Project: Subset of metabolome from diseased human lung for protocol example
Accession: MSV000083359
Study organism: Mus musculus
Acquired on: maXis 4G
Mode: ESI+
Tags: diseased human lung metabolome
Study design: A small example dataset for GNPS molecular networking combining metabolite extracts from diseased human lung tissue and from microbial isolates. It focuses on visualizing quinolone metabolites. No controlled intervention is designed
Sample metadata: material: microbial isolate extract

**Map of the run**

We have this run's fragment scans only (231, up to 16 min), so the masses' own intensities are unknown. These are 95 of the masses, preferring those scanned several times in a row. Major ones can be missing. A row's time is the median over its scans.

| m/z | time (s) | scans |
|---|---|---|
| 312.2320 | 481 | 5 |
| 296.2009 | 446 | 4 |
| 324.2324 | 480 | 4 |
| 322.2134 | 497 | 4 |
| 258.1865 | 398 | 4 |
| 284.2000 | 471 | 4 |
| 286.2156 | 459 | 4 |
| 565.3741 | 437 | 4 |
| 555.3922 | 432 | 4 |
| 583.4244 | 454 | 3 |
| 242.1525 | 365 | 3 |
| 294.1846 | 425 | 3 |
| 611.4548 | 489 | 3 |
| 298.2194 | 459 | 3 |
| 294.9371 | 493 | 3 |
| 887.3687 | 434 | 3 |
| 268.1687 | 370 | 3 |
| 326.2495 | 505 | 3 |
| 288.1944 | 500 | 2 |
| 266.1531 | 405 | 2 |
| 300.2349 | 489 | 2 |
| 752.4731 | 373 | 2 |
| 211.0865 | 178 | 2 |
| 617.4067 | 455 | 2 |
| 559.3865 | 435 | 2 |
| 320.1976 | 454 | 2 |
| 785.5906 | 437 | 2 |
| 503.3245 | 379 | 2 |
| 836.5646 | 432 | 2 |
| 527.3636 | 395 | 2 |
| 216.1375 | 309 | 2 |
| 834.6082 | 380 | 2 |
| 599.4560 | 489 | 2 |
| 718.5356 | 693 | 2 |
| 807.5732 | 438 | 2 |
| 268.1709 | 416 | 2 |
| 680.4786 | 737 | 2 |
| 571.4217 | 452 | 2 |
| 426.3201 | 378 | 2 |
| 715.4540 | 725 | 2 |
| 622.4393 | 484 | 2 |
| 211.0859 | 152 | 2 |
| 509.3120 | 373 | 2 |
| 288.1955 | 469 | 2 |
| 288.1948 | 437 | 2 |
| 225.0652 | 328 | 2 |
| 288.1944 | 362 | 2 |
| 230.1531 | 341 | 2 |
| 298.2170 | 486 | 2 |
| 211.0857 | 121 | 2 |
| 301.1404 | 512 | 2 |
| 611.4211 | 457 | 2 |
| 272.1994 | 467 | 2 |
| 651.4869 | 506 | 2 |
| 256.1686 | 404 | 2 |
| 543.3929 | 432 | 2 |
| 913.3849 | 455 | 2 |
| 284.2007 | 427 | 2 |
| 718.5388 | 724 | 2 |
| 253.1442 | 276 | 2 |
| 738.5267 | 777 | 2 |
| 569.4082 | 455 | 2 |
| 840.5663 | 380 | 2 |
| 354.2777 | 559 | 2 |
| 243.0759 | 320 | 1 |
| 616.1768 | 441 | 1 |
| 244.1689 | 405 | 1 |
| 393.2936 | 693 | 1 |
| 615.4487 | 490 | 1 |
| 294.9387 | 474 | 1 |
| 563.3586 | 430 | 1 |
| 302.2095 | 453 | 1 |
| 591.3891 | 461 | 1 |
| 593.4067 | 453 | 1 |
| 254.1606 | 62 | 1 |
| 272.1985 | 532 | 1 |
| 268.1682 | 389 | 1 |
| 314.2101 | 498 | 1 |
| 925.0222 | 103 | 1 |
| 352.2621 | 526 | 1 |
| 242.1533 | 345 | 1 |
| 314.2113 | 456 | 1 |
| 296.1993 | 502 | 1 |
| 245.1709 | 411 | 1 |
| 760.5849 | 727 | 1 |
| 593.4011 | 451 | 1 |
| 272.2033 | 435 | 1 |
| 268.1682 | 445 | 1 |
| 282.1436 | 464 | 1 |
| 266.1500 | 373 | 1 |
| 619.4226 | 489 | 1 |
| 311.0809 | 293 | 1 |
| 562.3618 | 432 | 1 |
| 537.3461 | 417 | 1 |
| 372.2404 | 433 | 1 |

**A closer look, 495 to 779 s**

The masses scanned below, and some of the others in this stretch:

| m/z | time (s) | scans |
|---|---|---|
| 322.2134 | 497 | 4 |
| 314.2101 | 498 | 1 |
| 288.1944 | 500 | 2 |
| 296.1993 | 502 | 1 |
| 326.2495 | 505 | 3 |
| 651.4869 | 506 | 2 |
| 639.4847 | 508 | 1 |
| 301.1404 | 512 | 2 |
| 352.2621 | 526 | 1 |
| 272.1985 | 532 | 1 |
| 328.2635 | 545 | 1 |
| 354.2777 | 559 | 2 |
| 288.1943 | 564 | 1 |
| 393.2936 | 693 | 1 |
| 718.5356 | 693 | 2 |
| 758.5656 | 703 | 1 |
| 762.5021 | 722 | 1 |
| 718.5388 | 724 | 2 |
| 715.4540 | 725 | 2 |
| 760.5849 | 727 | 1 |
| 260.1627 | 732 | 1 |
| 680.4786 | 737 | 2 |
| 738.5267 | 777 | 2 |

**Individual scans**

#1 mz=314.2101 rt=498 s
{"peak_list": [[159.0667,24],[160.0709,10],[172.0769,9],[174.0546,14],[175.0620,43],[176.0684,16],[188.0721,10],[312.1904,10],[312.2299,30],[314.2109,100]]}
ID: Ion formula probably C20H28NO2+. Another ion of the same compound would help confirm this.

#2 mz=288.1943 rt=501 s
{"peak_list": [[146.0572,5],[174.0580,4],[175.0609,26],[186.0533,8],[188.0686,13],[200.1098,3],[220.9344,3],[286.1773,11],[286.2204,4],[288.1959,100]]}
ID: The ion is C18H26NO2+.

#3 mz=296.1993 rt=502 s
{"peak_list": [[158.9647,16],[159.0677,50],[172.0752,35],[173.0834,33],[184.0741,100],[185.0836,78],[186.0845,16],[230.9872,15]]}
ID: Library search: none. Candidate ion formulas, none certain: C20H26NO+ 0.89. If right, neutral C20H25NO, [M+H]+.

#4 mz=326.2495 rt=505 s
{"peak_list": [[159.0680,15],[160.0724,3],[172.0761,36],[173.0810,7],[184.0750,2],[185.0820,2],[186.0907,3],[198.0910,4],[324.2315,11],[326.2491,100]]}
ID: C22H32NO+; most likely C22H31NO as [M+H]+. No structure assigned.
Fragment ions:
- 326.2491 precursor
- 198.0910 C13H12NO+
- 186.0907 C12H12NO+
- 184.0750 C12H10NO+
- 172.0761 C11H10NO+

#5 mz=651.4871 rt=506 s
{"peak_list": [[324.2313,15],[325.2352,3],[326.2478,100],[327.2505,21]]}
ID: Comes out with scan 4, and together they fit one molecule, C22H31NO, as [M+H]+ there and [2M+H]+ here. So this ion is probably C44H63N2O2+.
Fragment ions:
- 326.2478 C22H32NO+
- 324.2313 C22H30NO+

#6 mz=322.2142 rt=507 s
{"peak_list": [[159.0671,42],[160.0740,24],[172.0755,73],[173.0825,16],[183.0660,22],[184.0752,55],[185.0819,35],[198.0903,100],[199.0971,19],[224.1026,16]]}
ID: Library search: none. Candidate ion formulas, none certain: C22H28NO+ 0.60. If right, neutral C22H27NO, [M+H]+. Assuming C22H28NO+: fragments: 198.0903 C13H12NO+, 184.0752 C12H10NO+, 172.0755 C11H10NO+, 160.0740 C10H10NO+.

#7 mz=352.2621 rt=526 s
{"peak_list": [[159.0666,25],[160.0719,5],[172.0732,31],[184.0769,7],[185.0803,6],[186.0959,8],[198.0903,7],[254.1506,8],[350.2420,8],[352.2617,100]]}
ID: Ion formula probably C24H34NO+. The call may need more than this one scan.

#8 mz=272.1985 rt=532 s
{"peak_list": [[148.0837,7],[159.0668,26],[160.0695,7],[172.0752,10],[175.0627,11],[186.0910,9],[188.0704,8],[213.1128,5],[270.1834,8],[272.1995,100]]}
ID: [M+H]+ of C18H25NO; probably 2-Nonylquinolin-4(1h)-One, CCCCCCCCCc1cc(=O)c2ccccc2[nH]1 or a near isomer.

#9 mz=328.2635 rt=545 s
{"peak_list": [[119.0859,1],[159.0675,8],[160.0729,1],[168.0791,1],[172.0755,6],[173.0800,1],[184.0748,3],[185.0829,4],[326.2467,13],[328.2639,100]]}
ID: The ion is C22H34NO+.

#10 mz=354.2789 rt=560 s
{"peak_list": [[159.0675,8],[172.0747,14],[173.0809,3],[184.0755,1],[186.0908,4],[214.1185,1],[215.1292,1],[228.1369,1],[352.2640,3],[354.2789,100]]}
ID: C24H36NO+; most likely C24H35NO as [M+H]+. No structure assigned. Likely class: Quinolines and derivatives.
Possible structures for C24H35NO [M+H]+ (probability):
- CCCCCCCCC=CCCCCCc1cc(=O)c2ccccc2[nH]1 (in silico) (0.12)
- other (0.88)
Fragment ions:
- 354.2789 precursor
- 228.1369 C15H18NO+
- 186.0908 C12H12NO+
- 184.0755 C12H10NO+
- 172.0747 C11H10NO+

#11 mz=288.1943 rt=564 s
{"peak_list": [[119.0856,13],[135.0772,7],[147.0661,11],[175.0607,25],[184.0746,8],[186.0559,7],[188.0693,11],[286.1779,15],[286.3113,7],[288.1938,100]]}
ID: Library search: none. Candidate ion formulas, none certain: C18H26NO2+ 0.78. If right, neutral C18H25NO2, [M+H]+. Assuming C18H26NO2+: peaks explained: 188.0693 C11H10NO2+, 119.0856 C9H11+.

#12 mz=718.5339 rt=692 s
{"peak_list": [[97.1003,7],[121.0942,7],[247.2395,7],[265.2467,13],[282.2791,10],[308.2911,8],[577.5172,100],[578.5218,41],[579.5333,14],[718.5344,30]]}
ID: Fragments are those of a phosphatidylethanolamine. Mass fits PE 34:1, C39H76NO8P, as [M+H]+. Sum composition; the individual chains are not resolved.
Fragment ions:
- 718.5344 precursor
- 579.5333 C37H71O4+
- 577.5172 C37H69O4+
- 308.2911 C20H38NO+
- 282.2791 C18H36NO+
- 247.2395 C18H31+
- 97.1003 C7H13+

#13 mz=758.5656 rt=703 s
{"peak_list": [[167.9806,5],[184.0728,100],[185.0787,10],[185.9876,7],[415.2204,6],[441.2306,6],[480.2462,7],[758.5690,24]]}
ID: [M+H]+ of PC 34:2, C42H80NO8P (rule-based lipid annotation).
Fragment ions:
- 758.5690 precursor
- 415.2204 C21H36O6P+
- 184.0728 C5H15NO4P+

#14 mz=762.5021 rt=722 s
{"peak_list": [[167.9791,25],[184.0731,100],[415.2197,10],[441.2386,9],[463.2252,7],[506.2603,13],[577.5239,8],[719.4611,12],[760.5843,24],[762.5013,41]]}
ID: Formula only (level 4): ion C43H73NO8P+; adduct uncertain.
Fragment ions:
- 762.5013 precursor
- 719.4611 C41H68O8P+ loss of C2H5N
- 463.2252 C25H36O6P+
- 441.2386 C23H38O6P+
- 184.0731 C5H15NO4P+

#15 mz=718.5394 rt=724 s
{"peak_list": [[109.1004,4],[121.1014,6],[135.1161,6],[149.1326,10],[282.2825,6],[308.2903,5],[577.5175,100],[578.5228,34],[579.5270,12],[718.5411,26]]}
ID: Fragments are those of a phosphatidylethanolamine. Mass fits PE 34:1, C39H76NO8P, as [M+H]+. Only the total of carbons and double bonds is known.
Fragment ions:
- 718.5411 precursor
- 577.5175 C37H69O4+
- 149.1326 C11H17+
- 135.1161 C10H15+
- 121.1014 C9H13+
- 109.1004 C8H13+

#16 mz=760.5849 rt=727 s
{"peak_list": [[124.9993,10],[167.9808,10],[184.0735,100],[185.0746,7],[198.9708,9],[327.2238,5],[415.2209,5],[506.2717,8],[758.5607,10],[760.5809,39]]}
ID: Level 3: PC 34:1 | C42H82NO8P | [M+H]+. Only the total of carbons and double bonds is known.
Fragment ions:
- 760.5809 precursor
- 415.2209 C21H36O6P+
- 124.9993 C2H6O4P+

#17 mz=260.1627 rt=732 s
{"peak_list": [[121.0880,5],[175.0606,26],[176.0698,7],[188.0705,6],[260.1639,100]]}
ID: [M+H]+ of C16H21NO2; best candidate, uncertain: 2-heptyl-3-hydroxy-4(1H)-Quinolone, CCCCCCCc1nc2ccccc2c(O)c1O.

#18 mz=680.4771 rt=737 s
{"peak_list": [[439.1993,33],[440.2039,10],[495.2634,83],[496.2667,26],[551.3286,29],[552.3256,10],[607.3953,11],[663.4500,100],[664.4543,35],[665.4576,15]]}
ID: [M+NH4]+ of C42H63O4P, probably Tris(2,4-di-tert-butylphenyl)phosphate, CC(C)(C)c1ccc(OP(=O)(Oc2ccc(C(C)(C)C)cc2C(C)(C)C)Oc2ccc(C(C)(C)C)cc2C(C)(C)C)c(C(C)(C)C)c1.
Possible structures for C42H63O4P [M+NH4]+ (probability):
- Tris(2,4-di-tert-butylphenyl)phosphate, CC(C)(C)c1ccc(OP(=O)(Oc2ccc(C(C)(C)C)cc2C(C)(C)C)Oc2ccc(C(C)(C)C)cc2C(C)(C)C)c(C(C)(C)C)c1 (0.79)
- other (0.21)
Fragment ions:
- 663.4500 C42H64O4P+ loss of NH3
- 552.3256 C33H47NO4P+
- 551.3286 C34H48O4P+
- 495.2634 C30H40O4P+
- 439.1993 C26H32O4P+

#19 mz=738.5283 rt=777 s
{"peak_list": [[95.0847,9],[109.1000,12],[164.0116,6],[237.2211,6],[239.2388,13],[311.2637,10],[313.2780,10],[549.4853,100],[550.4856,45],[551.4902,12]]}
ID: Lipid: PG 32:1 (C38H73O10P, [M+NH4]+). Sum composition; the individual chains are not resolved.
Fragment ions:
- 549.4853 C35H65O4+
- 237.2211 C16H29O+
- 109.1000 C8H13+
- 95.0847 C7H11+

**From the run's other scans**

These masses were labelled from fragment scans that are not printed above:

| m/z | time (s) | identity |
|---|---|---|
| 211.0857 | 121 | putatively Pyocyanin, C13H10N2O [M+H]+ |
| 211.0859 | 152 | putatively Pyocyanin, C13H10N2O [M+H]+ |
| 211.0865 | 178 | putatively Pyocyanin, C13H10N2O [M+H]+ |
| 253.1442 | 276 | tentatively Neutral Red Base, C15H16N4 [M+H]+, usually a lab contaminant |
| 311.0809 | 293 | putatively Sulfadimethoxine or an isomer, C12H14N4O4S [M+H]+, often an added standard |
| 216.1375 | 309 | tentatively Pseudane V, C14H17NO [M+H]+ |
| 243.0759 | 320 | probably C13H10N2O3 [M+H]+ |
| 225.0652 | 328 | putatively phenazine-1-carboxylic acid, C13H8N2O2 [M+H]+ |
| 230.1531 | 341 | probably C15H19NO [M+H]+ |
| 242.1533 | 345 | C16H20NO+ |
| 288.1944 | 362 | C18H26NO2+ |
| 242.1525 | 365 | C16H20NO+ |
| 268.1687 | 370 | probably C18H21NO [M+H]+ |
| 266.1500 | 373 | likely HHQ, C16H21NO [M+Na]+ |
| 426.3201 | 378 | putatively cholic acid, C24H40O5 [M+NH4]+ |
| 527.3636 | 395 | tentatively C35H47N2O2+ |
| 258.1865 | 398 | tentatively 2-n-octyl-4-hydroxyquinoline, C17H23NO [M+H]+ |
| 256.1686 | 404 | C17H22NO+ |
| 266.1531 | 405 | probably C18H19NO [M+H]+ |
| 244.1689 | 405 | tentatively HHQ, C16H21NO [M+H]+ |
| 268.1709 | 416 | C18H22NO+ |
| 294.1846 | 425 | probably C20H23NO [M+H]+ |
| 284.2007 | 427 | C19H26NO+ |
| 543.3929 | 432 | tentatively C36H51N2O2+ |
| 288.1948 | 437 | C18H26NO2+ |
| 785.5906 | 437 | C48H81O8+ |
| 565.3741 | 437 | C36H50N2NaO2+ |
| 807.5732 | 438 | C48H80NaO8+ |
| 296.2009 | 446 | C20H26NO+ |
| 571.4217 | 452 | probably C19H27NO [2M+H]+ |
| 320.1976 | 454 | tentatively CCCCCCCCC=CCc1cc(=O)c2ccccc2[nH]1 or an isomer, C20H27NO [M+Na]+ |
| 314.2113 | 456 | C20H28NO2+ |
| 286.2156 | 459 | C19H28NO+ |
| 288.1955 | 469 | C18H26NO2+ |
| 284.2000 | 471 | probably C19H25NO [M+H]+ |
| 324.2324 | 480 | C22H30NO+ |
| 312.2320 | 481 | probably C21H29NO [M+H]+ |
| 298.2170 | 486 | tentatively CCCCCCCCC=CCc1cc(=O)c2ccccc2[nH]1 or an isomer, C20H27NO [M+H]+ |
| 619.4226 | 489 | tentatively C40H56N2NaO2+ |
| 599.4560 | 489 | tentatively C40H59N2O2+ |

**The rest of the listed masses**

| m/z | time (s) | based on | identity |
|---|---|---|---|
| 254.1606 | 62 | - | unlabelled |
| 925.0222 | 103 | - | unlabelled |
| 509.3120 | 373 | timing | probably [2M+Na]+ of the molecule that gives 266.1500 (likely HHQ) |
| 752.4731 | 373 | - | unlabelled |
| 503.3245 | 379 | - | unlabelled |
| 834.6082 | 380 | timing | probably [2M+NH4]+ of the molecule that gives 426.3201 (putatively cholic acid) |
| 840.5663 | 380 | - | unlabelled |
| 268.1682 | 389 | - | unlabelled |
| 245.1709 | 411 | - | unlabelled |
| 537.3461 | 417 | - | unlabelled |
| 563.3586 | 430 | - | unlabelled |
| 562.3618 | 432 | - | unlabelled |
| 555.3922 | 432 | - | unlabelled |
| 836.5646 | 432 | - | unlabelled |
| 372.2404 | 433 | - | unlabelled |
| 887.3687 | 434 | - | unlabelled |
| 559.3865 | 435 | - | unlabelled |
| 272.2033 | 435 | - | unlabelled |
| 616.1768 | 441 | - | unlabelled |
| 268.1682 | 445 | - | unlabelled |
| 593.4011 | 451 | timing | probably [2M+Na]+ of the molecule that gives 571.4217 (C19H27NO) |
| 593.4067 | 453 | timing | probably [2M+Na]+ of the molecule that gives 571.4217 (C19H27NO) |
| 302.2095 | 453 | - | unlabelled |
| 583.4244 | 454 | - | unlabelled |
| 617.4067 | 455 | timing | probably [2M+Na]+ of the molecule that gives 320.1976 (tentatively CCCCCCCCC=CCc1cc(=O)c2ccccc2[nH]1 or an isomer) |
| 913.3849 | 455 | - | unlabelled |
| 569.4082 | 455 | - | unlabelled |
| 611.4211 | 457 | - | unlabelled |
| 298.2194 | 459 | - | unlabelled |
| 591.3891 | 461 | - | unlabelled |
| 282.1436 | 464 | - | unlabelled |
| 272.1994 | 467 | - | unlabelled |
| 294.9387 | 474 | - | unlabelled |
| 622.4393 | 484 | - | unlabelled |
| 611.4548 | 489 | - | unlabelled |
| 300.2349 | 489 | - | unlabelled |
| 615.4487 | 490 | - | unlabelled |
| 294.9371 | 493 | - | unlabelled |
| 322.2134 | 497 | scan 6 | unlabelled |
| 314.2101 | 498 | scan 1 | tentatively C20H28NO2+ |
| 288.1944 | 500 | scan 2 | probably C18H26NO2+ |
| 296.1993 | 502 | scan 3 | unlabelled |
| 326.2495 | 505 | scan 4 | probably C22H31NO [M+H]+ |
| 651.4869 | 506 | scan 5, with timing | probably [2M+H]+ of the molecule that gives 326.2495 (C22H31NO) |
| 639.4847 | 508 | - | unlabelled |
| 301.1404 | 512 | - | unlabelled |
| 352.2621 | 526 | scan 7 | tentatively C24H34NO+ |
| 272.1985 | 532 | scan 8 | likely 2-Nonylquinolin-4(1h)-One or an isomer, C18H25NO [M+H]+ |
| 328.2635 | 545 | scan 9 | probably C22H34NO+ |
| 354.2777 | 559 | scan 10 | probably C24H35NO [M+H]+ |
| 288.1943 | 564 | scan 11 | unlabelled |
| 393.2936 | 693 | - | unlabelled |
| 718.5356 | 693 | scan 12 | PE 34:1, C39H76NO8P [M+H]+ |
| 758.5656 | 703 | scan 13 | PC 34:2, C42H80NO8P [M+H]+ |
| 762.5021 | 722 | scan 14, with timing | C43H73NO8P+, though it may just be [M+2Na-H]+ of the molecule that gives 718.5388 (PE 34:1) |
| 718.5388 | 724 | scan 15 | PE 34:1, C39H76NO8P [M+H]+ |
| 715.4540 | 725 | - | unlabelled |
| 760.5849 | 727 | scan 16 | PC 34:1, C42H82NO8P [M+H]+ |
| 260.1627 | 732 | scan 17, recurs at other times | tentatively 2-heptyl-3-hydroxy-4(1H)-Quinolone, C16H21NO2 [M+H]+ (perhaps background, or a peak's tail) |
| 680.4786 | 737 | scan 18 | likely Tris(2,4-di-tert-butylphenyl)phosphate, C42H63O4P [M+NH4]+, usually a lab contaminant |
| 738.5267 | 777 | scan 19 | PG 32:1 or its isomer BMP, C38H73O10P [M+NH4]+ |

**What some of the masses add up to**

- At 373 s, 2 masses probably come from one molecule, likely HHQ (C16H21NO): 266.1500 [M+Na]+ and 509.3120 [2M+Na]+.
- At 378 s, 2 masses probably come from one molecule, putatively cholic acid (C24H40O5): 426.3201 [M+NH4]+ and 834.6082 [2M+NH4]+.
- At 452 s, 3 masses probably come from one molecule, C19H27NO: 571.4217 [2M+H]+, 593.4011 [2M+Na]+ and 593.4067 [2M+Na]+.
- At 454 s, 2 masses probably come from one molecule, tentatively CCCCCCCCC=CCc1cc(=O)c2ccccc2[nH]1 or an isomer (C20H27NO): 320.1976 [M+Na]+ and 617.4067 [2M+Na]+.
- At 505 s, 2 masses probably come from one molecule, C22H31NO: 326.2495 [M+H]+ and 651.4869 [2M+H]+.